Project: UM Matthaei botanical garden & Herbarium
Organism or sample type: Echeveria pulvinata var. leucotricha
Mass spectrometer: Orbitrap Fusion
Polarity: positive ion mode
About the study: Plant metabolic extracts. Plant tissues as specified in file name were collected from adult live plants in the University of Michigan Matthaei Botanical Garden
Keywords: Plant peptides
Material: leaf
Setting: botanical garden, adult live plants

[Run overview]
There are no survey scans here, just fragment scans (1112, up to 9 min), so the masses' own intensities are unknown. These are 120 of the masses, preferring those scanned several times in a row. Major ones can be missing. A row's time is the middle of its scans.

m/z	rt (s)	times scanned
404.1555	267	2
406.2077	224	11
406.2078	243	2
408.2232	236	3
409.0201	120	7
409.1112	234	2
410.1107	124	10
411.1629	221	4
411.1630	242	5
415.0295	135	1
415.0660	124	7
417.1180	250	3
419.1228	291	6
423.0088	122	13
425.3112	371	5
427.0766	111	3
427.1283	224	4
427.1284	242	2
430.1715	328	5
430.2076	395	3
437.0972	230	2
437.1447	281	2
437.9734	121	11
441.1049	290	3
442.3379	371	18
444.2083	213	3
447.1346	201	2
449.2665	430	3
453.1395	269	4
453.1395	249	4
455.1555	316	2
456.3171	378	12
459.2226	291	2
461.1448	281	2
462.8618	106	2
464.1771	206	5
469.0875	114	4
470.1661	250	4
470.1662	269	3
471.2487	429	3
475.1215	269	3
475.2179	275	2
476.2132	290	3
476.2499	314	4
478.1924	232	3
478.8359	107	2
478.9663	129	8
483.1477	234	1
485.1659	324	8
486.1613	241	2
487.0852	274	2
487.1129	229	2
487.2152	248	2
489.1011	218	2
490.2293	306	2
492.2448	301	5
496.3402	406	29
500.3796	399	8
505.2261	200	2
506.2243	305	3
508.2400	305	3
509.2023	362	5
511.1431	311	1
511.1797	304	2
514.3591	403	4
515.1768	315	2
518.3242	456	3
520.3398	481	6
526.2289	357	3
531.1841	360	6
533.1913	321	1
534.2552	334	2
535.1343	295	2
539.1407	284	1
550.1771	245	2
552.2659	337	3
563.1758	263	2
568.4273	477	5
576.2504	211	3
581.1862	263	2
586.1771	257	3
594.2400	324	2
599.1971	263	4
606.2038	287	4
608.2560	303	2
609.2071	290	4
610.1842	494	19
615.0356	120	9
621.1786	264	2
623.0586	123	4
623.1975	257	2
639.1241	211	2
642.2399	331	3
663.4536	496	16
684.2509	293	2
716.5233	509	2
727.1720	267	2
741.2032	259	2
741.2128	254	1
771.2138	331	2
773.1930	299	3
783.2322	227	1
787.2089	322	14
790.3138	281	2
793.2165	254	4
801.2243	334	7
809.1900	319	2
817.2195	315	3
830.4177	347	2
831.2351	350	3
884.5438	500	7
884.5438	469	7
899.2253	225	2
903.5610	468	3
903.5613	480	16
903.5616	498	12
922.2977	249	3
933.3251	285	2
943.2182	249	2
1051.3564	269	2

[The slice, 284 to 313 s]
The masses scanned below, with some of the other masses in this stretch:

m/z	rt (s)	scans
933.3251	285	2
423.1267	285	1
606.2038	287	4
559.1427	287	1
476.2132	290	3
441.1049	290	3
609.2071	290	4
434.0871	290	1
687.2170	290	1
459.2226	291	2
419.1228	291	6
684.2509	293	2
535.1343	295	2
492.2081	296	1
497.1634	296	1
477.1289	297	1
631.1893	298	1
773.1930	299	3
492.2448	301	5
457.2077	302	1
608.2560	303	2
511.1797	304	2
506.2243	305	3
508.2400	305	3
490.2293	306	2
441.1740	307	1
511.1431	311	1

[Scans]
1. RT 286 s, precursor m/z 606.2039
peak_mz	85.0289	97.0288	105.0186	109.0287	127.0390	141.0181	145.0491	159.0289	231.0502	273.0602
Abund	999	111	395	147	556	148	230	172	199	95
C25H36NO16+; most likely C25H32O16 as [M+NH4]+. No structure assigned. Likely class: Organooxygen compounds.
Annotated peaks:
  85.0289: C4H5O2+
  97.0288: C5H5O2+
  105.0186: C3H5O4+
  109.0287: C6H5O2+
  127.0390: C6H7O3+
  141.0181: C6H5O4+
  145.0491: C6H9O4+
  159.0289: C6H7O5+
  231.0502: C9H11O7+

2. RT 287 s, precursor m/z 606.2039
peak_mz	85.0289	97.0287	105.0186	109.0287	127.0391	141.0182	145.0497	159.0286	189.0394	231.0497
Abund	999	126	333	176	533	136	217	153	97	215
C25H36NO16+; most likely C25H32O16 as [M+NH4]+. No structure assigned. Likely class: Organooxygen compounds.
Annotated peaks:
  85.0289: C4H5O2+
  97.0287: C5H5O2+
  105.0186: C3H5O4+
  109.0287: C6H5O2+
  127.0391: C6H7O3+
  141.0182: C6H5O4+
  145.0497: C6H9O4+
  159.0286: C6H7O5+
  189.0394: C7H9O6+
  231.0497: C9H11O7+

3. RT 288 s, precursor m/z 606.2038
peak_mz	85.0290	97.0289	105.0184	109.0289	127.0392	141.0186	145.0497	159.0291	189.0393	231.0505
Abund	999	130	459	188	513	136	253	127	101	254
C25H36NO16+; most likely C25H32O16 as [M+NH4]+. No structure assigned. Likely class: Organooxygen compounds.
Annotated peaks:
  85.0290: C4H5O2+
  97.0289: C5H5O2+
  105.0184: C3H5O4+
  109.0289: C6H5O2+
  127.0392: C6H7O3+
  141.0186: C6H5O4+
  145.0497: C6H9O4+
  159.0291: C6H7O5+
  189.0393: C7H9O6+
  231.0505: C9H11O7+

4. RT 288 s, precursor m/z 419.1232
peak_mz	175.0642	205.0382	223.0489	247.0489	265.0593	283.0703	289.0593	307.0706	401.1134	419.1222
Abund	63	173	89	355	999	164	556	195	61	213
Likely metal adduct ion.

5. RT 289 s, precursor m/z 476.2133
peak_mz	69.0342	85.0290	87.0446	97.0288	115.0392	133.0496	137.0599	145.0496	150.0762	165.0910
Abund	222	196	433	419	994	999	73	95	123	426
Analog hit: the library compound | CC(C)=CCc1cc(OC2OC(COC3OCC(O)(CO)C3O)C(O)C(O)C2O)ccc1O | [M+NH4]+ | delta -14.0157 | -CH2. That gives C21H30O11 ([M+NH4]+). Likely change: one CH2 fewer (demethylated form or lower homolog). The link is tentative.
Annotated peaks:
  69.0342: C4H5O+
  85.0290: C4H5O2+
  87.0446: C4H7O2+
  97.0288: C5H5O2+
  115.0392: C5H7O3+
  133.0496: C5H9O4+
  145.0496: C6H9O4+
  150.0762: C5H12NO4+
  165.0910: C10H13O2+

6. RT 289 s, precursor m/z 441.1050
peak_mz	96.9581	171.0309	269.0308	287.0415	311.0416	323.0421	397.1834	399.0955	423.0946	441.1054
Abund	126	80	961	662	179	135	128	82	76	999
Tentative formulas, best first: C20H17N4O8+ 0.28. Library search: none.

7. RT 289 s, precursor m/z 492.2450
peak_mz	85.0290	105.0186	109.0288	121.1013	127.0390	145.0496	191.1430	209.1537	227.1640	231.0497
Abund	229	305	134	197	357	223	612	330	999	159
C22H38NO11+; most likely C22H34O11 as [M+NH4]+. No structure assigned.
Annotated peaks:
  85.0290: C4H5O2+
  105.0186: C3H5O4+
  109.0288: C6H5O2+
  121.1013: C9H13+
  127.0390: C6H7O3+
  145.0496: C6H9O4+
  191.1430: C13H19O+
  209.1537: C13H21O2+
  227.1640: C13H23O3+
  231.0497: C9H11O7+

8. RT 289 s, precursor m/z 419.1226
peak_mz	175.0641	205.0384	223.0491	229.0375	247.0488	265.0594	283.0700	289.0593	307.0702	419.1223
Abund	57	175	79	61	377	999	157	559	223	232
Likely metal adduct ion.

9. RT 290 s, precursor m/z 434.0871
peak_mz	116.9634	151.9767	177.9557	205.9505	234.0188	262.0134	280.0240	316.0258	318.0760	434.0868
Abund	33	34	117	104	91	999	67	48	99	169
Tentative formulas, best first: C15H20N3O10S+ 0.21. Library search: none.

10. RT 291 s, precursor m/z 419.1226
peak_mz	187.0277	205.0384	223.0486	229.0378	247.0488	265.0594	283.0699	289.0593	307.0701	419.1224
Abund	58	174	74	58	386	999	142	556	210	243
Likely metal adduct ion.

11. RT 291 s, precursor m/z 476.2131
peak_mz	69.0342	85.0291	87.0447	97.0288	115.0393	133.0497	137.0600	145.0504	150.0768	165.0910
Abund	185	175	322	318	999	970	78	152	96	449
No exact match. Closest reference: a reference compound, CC(C)=CCc1cc(OC2OC(COC3OCC(O)(CO)C3O)C(O)C(O)C2O)ccc1O ([M+NH4]+ 490.2283), shifted by -14.0157 (-CH2). Ion C21H34NO11+, neutral C21H30O11. Treat the relationship as a lead only.
Annotated peaks:
  69.0342: C4H5O+
  85.0291: C4H5O2+
  87.0447: C4H7O2+
  97.0288: C5H5O2+
  115.0393: C5H7O3+
  133.0497: C5H9O4+
  145.0504: C6H9O4+
  150.0768: C5H12NO4+
  165.0910: C10H13O2+

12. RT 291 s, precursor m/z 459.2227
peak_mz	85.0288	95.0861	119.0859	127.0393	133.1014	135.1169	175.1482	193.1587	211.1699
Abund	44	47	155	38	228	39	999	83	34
Composition C22H35O10+; not identified further.
Annotated peaks:
  85.0288: C4H5O2+
  95.0861: C7H11+
  119.0859: C9H11+
  133.1014: C10H13+
  175.1482: C13H19+
  193.1587: C13H21O+

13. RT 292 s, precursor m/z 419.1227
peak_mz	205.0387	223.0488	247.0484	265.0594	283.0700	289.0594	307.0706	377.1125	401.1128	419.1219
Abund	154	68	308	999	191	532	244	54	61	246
Likely metal adduct ion.

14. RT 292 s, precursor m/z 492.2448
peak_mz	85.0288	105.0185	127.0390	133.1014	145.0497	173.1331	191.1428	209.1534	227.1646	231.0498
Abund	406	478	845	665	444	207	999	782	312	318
C22H38NO11+; most likely C22H34O11 as [M+NH4]+. No structure assigned.
Annotated peaks:
  85.0288: C4H5O2+
  105.0185: C3H5O4+
  127.0390: C6H7O3+
  133.1014: C10H13+
  145.0497: C6H9O4+
  173.1331: C13H17+
  191.1428: C13H19O+
  209.1534: C13H21O2+
  227.1646: C13H23O3+
  231.0498: C9H11O7+

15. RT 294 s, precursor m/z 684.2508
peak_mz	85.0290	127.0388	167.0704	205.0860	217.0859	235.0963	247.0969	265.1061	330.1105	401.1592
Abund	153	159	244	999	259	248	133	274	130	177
C31H42NO16+; most likely C31H38O16 as [M+NH4]+. No structure assigned. Likely class: Lignan glycosides.
Annotated peaks:
  85.0290: C4H5O2+
  127.0388: C6H7O3+
  167.0704: C9H11O3+
  205.0860: C12H13O3+
  217.0859: C13H13O3+
  235.0963: C13H15O4+
  247.0969: C14H15O4+
  330.1105: C18H18O6+•
  401.1592: C22H25O7+
Candidates for C31H38O16 [M+NH4]+, with the chance of each:
  COc1cc(C2OCC3C(c4cc(OC)c(OC5OC(COC(=O)CC(=O)O)C(O)C(O)C5O)c(OC)c4)OCC23)cc(OC)c1O (in silico), p=22%
  something else, p=78%

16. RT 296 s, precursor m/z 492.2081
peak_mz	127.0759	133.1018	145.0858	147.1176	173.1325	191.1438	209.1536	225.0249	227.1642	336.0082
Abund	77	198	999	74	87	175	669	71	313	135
C21H34NO12+ fits the precursor's mass; [M+NH4]+ of C21H30O12. Structure not assigned.
Annotated peaks:
  127.0759: C7H11O2+
  133.1018: C10H13+
  145.0858: C7H13O3+
  147.1176: C11H15+
  173.1325: C13H17+
  191.1438: C13H19O+
  209.1536: C13H21O2+
  225.0249: C6H9O9+
  227.1642: C13H23O3+

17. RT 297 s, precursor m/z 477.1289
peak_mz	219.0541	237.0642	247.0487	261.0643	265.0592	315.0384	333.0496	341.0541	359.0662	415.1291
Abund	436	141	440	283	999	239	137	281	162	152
Formula only (level 4): C18H17FN8O7, [M+H]+.
Annotated peaks:
  333.0496: C11H6FN8O4+
  359.0662: C13H8FN8O4+
  415.1291: C17H16FN8O4+ loss of CH2O3

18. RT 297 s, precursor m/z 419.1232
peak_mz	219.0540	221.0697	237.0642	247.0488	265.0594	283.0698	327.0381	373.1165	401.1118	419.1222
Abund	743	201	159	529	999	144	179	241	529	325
Likely metal adduct ion.

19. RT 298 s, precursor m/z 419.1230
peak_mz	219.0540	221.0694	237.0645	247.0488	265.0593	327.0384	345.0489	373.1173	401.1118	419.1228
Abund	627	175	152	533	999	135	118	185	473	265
Likely metal adduct ion.

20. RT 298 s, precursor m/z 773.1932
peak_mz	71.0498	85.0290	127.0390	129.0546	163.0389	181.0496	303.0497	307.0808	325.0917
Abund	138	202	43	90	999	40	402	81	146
C36H37O19+; most likely C36H36O19 as [M+H]+. No structure assigned. Likely class: Flavonoids.
Annotated peaks:
  71.0498: C4H7O+
  85.0290: C4H5O2+
  127.0390: C6H7O3+
  129.0546: C6H9O3+
  163.0389: C9H7O3+
  181.0496: C9H9O4+
  303.0497: C15H11O7+
  325.0917: C15H17O8+
Candidates for C36H36O19 [M+H]+, with the chance of each:
  CC1OC(OCC2OC(Oc3c(-c4ccc(O)c(O)c4)oc4cc(O)cc(O)c4c3=O)C(O)C(O)C2OC(=O)C=Cc2ccc(O)c(O)c2)C(O)C(O)C1O (in silico), p=4%
  CC1OC(Oc2c(-c3ccc(O)c(O)c3)oc3cc(O)cc(O)c3c2=O)C(OC2OC(COC(=O)C=Cc3ccc(O)c(O)c3)C(O)C(O)C2O)C(O)C1O, p=3%
  CC1OC(Oc2cc(O)c3c(=O)c(OC4OC(COC(=O)C=Cc5ccc(O)c(O)c5)C(O)C(O)C4O)c(-c4ccc(O)c(O)c4)oc3c2)C(O)C(O)C1O, p=3%
  something else, p=90%

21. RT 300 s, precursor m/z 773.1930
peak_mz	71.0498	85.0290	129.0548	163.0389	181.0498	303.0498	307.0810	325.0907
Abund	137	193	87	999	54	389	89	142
C36H37O19+; most likely C36H36O19 as [M+H]+. No structure assigned. Likely class: Flavonoids.
Annotated peaks:
  71.0498: C4H7O+
  85.0290: C4H5O2+
  129.0548: C6H9O3+
  163.0389: C9H7O3+
  181.0498: C9H9O4+
  303.0498: C15H11O7+
  307.0810: C15H15O7+
Candidates for C36H36O19 [M+H]+, with the chance of each:
  CC1OC(OCC2OC(Oc3c(-c4ccc(O)c(O)c4)oc4cc(O)cc(O)c4c3=O)C(O)C(O)C2OC(=O)C=Cc2ccc(O)c(O)c2)C(O)C(O)C1O (in silico), p=4%
  CC1OC(Oc2c(-c3ccc(O)c(O)c3)oc3cc(O)cc(O)c3c2=O)C(OC2OC(COC(=O)C=Cc3ccc(O)c(O)c3)C(O)C(O)C2O)C(O)C1O, p=3%
  CC1OC(Oc2cc(O)c3c(=O)c(OC4OC(COC(=O)C=Cc5ccc(O)c(O)c5)C(O)C(O)C4O)c(-c4ccc(O)c(O)c4)oc3c2)C(O)C(O)C1O, p=3%
  something else, p=90%

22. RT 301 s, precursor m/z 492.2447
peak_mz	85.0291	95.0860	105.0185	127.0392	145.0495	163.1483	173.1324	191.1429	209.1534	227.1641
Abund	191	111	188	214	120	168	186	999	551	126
C22H38NO11+; most likely C22H34O11 as [M+NH4]+. No structure assigned.
Annotated peaks:
  85.0291: C4H5O2+
  95.0860: C7H11+
  105.0185: C3H5O4+
  127.0392: C6H7O3+
  145.0495: C6H9O4+
  163.1483: C12H19+
  173.1324: C13H17+
  191.1429: C13H19O+
  209.1534: C13H21O2+
  227.1641: C13H23O3+

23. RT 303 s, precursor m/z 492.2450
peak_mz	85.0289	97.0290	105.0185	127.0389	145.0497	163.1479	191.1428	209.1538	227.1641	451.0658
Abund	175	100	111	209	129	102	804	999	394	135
C22H38NO11+; most likely C22H34O11 as [M+NH4]+. No structure assigned.
Annotated peaks:
  85.0289: C4H5O2+
  97.0290: C5H5O2+
  105.0185: C3H5O4+
  127.0389: C6H7O3+
  145.0497: C6H9O4+
  163.1479: C12H19+
  191.1428: C13H19O+
  209.1538: C13H21O2+
  227.1641: C13H23O3+

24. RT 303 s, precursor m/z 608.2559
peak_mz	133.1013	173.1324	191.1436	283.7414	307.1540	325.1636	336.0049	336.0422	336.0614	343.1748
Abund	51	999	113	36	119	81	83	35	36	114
Small ions: 173.1324 C13H17+, 133.1013 C10H13+. Formula: undetermined. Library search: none.

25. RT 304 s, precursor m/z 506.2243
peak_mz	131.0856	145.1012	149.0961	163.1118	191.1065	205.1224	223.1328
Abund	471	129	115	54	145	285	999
Best ion formula, uncertain: C22H36NO12+. A better scan would help confirm this.
Annotated peaks:
  131.0856: C10H11+
  145.1012: C11H13+
  149.0961: C10H13O+
  163.1118: C11H15O+
  191.1065: C12H15O2+
  205.1224: C13H17O2+
  223.1328: C13H19O3+

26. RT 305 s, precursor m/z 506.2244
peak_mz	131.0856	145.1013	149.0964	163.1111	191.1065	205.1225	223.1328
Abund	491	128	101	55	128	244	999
Best ion formula, uncertain: C22H36NO12+. A better scan would help confirm this.
Annotated peaks:
  131.0856: C10H11+
  145.1013: C11H13+
  149.0964: C10H13O+
  191.1065: C12H15O2+
  205.1225: C13H17O2+
  223.1328: C13H19O3+

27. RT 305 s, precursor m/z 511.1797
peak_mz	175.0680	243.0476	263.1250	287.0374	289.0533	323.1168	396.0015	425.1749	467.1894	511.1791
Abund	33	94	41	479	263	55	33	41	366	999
C22H32NaO12+; most likely C22H32O12 as [M+Na]+. No structure assigned. A better scan would help confirm this.
Annotated peaks:
  243.0476: C8H12NaO7+
  287.0374: C9H12NaO9+
  289.0533: C9H14NaO9+
  467.1894: C21H32NaO10+ loss of CO2
  511.1791: precursor

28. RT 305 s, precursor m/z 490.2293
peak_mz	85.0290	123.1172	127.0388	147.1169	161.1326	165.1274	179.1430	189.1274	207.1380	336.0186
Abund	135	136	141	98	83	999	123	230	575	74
C22H36NO11+; most likely C22H32O11 as [M+NH4]+. No structure assigned.
Annotated peaks:
  85.0290: C4H5O2+
  123.1172: C9H15+
  127.0388: C6H7O3+
  147.1169: C11H15+
  161.1326: C12H17+
  165.1274: C11H17O+
  179.1430: C12H19O+
  189.1274: C13H17O+
  207.1380: C13H19O2+

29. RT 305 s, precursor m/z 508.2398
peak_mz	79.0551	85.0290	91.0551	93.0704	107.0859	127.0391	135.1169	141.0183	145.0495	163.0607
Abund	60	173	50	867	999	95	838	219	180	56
C22H38NO12+; most likely C22H34O12 as [M+NH4]+. No structure assigned.
Annotated peaks:
  79.0551: C6H7+
  85.0290: C4H5O2+
  91.0551: C7H7+
  93.0704: C7H9+
  107.0859: C8H11+
  127.0391: C6H7O3+
  135.1169: C10H15+
  141.0183: C6H5O4+
  145.0495: C6H9O4+
  163.0607: C6H11O5+

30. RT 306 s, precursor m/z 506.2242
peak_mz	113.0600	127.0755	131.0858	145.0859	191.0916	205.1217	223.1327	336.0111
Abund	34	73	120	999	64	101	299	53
Appears at about the same time as scan 27, and together they fit one molecule, C22H32O12, as [M+Na]+ there and [M+NH4]+ here. So this ion is probably C22H36NO12+.
Annotated peaks:
  127.0755: C7H11O2+
  131.0858: C10H11+
  145.0859: C7H13O3+
  191.0916: C8H15O5+
  223.1327: C13H19O3+

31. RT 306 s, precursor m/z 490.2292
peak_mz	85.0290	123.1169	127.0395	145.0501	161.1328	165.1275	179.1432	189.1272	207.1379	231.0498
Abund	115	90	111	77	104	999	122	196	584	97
C22H36NO11+; most likely C22H32O11 as [M+NH4]+. No structure assigned.
Annotated peaks:
  85.0290: C4H5O2+
  123.1169: C9H15+
  127.0395: C6H7O3+
  145.0501: C6H9O4+
  161.1328: C12H17+
  165.1275: C11H17O+
  179.1432: C12H19O+
  189.1272: C13H17O+
  207.1379: C13H19O2+
  231.0498: C9H11O7+

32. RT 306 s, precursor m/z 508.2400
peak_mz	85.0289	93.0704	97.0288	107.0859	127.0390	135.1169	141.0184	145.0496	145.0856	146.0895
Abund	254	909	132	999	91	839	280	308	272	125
C22H38NO12+; most likely C22H34O12 as [M+NH4]+. No structure assigned.
Annotated peaks:
  85.0289: C4H5O2+
  93.0704: C7H9+
  97.0288: C5H5O2+
  107.0859: C8H11+
  127.0390: C6H7O3+
  135.1169: C10H15+
  141.0184: C6H5O4+
  145.0496: C6H9O4+
  145.0856: C7H13O3+

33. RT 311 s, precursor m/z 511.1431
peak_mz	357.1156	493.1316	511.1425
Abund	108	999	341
Best ion formula, uncertain: C21H28NaO13+.
Annotated peaks:
  357.1156: C14H22NaO9+
  493.1316: C21H26NaO12+ loss of H2O
  511.1425: precursor

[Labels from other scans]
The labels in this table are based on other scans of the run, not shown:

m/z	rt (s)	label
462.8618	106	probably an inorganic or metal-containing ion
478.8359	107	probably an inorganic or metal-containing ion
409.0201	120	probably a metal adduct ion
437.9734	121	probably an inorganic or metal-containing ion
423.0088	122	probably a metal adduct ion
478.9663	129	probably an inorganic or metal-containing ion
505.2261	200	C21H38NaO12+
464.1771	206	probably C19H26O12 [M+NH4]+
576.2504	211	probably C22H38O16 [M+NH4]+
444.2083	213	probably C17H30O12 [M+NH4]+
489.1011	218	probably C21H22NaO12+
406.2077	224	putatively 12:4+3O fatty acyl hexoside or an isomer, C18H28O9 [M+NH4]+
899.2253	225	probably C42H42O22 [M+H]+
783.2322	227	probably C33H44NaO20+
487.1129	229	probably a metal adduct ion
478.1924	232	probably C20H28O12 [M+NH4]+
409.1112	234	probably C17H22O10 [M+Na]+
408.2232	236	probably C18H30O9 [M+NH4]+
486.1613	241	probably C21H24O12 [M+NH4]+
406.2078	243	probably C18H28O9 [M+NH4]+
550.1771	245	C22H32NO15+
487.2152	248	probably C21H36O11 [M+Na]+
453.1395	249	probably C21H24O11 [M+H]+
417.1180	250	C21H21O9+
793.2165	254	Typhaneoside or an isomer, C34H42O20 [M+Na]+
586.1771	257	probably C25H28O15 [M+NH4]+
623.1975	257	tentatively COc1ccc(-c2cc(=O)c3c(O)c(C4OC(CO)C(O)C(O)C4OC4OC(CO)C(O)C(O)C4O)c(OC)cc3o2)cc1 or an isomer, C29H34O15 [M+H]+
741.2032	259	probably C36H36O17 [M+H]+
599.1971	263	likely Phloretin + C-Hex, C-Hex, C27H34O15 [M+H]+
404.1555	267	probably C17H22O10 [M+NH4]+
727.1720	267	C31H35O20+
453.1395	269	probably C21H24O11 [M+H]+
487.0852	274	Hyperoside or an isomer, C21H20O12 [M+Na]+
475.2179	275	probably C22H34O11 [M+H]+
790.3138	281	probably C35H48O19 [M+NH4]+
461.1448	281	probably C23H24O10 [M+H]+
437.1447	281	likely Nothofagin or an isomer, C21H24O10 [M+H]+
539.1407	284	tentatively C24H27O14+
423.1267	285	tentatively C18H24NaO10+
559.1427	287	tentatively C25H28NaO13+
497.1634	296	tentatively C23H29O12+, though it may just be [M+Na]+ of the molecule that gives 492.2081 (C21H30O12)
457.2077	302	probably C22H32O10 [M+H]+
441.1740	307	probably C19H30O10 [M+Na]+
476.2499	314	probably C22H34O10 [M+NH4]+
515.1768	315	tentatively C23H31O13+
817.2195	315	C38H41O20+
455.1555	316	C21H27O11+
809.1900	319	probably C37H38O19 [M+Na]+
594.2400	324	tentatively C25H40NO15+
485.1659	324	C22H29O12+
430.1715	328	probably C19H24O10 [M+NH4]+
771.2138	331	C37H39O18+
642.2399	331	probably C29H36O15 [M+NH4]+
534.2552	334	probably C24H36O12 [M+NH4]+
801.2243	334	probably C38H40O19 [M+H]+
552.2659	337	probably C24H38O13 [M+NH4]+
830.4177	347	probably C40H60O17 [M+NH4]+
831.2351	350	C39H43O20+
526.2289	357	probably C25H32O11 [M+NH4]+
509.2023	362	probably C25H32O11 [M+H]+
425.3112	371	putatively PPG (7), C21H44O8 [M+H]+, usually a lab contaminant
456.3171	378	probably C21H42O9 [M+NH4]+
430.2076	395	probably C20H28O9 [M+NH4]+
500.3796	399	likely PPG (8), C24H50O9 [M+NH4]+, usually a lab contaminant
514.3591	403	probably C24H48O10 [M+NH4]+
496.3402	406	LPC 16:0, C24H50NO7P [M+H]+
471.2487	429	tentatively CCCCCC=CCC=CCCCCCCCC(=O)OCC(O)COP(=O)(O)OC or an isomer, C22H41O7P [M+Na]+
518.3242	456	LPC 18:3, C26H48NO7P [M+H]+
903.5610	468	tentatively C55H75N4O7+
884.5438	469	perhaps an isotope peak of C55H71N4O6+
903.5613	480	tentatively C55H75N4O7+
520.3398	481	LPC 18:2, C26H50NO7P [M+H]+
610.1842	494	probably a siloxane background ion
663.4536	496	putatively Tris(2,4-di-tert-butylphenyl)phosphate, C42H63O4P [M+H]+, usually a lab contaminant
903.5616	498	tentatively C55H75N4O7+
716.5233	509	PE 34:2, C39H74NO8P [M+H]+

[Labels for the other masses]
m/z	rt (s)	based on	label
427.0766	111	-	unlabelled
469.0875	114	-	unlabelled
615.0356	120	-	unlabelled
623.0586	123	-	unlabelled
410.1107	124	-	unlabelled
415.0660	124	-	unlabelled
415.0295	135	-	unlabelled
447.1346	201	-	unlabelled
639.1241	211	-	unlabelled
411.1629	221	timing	probably [M+Na]+ of the molecule that gives 406.2077 (putatively 12:4+3O fatty acyl hexoside or an isomer)
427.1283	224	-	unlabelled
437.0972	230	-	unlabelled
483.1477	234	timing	probably [M+Na]+ of the molecule that gives 478.1924 (C20H28O12)
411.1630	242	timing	probably [M+Na]+ of the molecule that gives 406.2078 (C18H28O9)
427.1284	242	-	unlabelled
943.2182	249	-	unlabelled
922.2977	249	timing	probably [2M+NH4]+ of the molecule that gives 453.1395 (C21H24O11)
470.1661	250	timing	probably [M+NH4]+ of the molecule that gives 453.1395 (C21H24O11)
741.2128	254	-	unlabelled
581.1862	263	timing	probably [M+H-H2O]+ of the molecule that gives 599.1971 (likely Phloretin + C-Hex, C-Hex)
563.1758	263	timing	probably [M+H-2H2O]+ of the molecule that gives 599.1971 (likely Phloretin + C-Hex, C-Hex)
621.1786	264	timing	probably [M+Na]+ of the molecule that gives 599.1971 (likely Phloretin + C-Hex, C-Hex)
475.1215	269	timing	probably [M+Na]+ of the molecule that gives 453.1395 (C21H24O11)
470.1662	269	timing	probably [M+NH4]+ of the molecule that gives 453.1395 (C21H24O11)
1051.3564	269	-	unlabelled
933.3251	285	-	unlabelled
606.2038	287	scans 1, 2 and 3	probably C25H32O16 [M+NH4]+
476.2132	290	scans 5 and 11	probably C21H30O11 [M+NH4]+
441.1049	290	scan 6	unlabelled
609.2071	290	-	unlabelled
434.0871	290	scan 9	unlabelled
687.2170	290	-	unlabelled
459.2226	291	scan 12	C22H35O10+
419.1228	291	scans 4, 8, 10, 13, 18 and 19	probably a metal adduct ion
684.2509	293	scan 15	probably C31H38O16 [M+NH4]+
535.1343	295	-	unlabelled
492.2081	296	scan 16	probably C21H30O12 [M+NH4]+
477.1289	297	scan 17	probably C18H17FN8O7 [M+H]+
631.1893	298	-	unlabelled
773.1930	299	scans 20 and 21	probably C36H36O19 [M+H]+
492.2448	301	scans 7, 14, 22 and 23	probably C22H34O11 [M+NH4]+
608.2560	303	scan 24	unlabelled
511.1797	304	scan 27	probably C22H32O12 [M+Na]+
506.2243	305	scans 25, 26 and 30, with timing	probably [M+NH4]+ of the molecule that gives 511.1797 (C22H32O12)
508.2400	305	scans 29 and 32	probably C22H34O12 [M+NH4]+
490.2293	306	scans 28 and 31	probably C22H32O11 [M+NH4]+
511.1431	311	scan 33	tentatively C21H28NaO13+
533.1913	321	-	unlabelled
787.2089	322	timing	probably [M+H]+ of the molecule that gives 809.1900 (C37H38O19)
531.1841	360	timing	probably [M+Na]+ of the molecule that gives 509.2023 (C25H32O11)
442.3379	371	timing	probably [M+NH4]+ of the molecule that gives 425.3112 (putatively PPG (7)), usually a lab contaminant
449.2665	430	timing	probably [M+H]+ of the molecule that gives 471.2487 (tentatively CCCCCC=CCC=CCCCCCCCC(=O)OCC(O)COP(=O)(O)OC or an isomer)
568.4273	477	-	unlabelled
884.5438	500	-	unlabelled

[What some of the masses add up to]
- At 224 s, 2 masses probably come from one molecule, putatively 12:4+3O fatty acyl hexoside or an isomer (C18H28O9): 406.2077 [M+NH4]+ and 411.1629 [M+Na]+.
- At 232 s, 2 masses probably come from one molecule, C20H28O12: 478.1924 [M+NH4]+ and 483.1477 [M+Na]+.
- At 243 s, 2 masses probably come from one molecule, C18H28O9: 406.2078 [M+NH4]+ and 411.1630 [M+Na]+.
- At 249 s, 3 masses probably come from one molecule, C21H24O11: 453.1395 [M+H]+, 470.1661 [M+NH4]+ and 922.2977 [2M+NH4]+.
- At 263 s, 4 masses probably come from one molecule, likely Phloretin + C-Hex, C-Hex (C27H34O15): 599.1971 [M+H]+, 621.1786 [M+Na]+, 581.1862 [M+H-H2O]+ and 563.1758 [M+H-2H2O]+.
- At 269 s, 3 masses probably come from one molecule, C21H24O11: 453.1395 [M+H]+, 475.1215 [M+Na]+ and 470.1662 [M+NH4]+.
- At 304 s, 2 masses probably come from one molecule, C22H32O12: 511.1797 [M+Na]+ and 506.2243 [M+NH4]+.
- At 319 s, 2 masses probably come from one molecule, C37H38O19: 809.1900 [M+Na]+ and 787.2089 [M+H]+.
- At 362 s, 2 masses probably come from one molecule, C25H32O11: 509.2023 [M+H]+ and 531.1841 [M+Na]+.
- At 371 s, 2 masses probably come from one molecule, putatively PPG (7) (C21H44O8), usually a lab contaminant: 425.3112 [M+H]+ and 442.3379 [M+NH4]+.
- At 429 s, 2 masses probably come from one molecule, tentatively CCCCCC=CCC=CCCCCCCCC(=O)OCC(O)COP(=O)(O)OC or an isomer (C22H41O7P): 471.2487 [M+Na]+ and 449.2665 [M+H]+.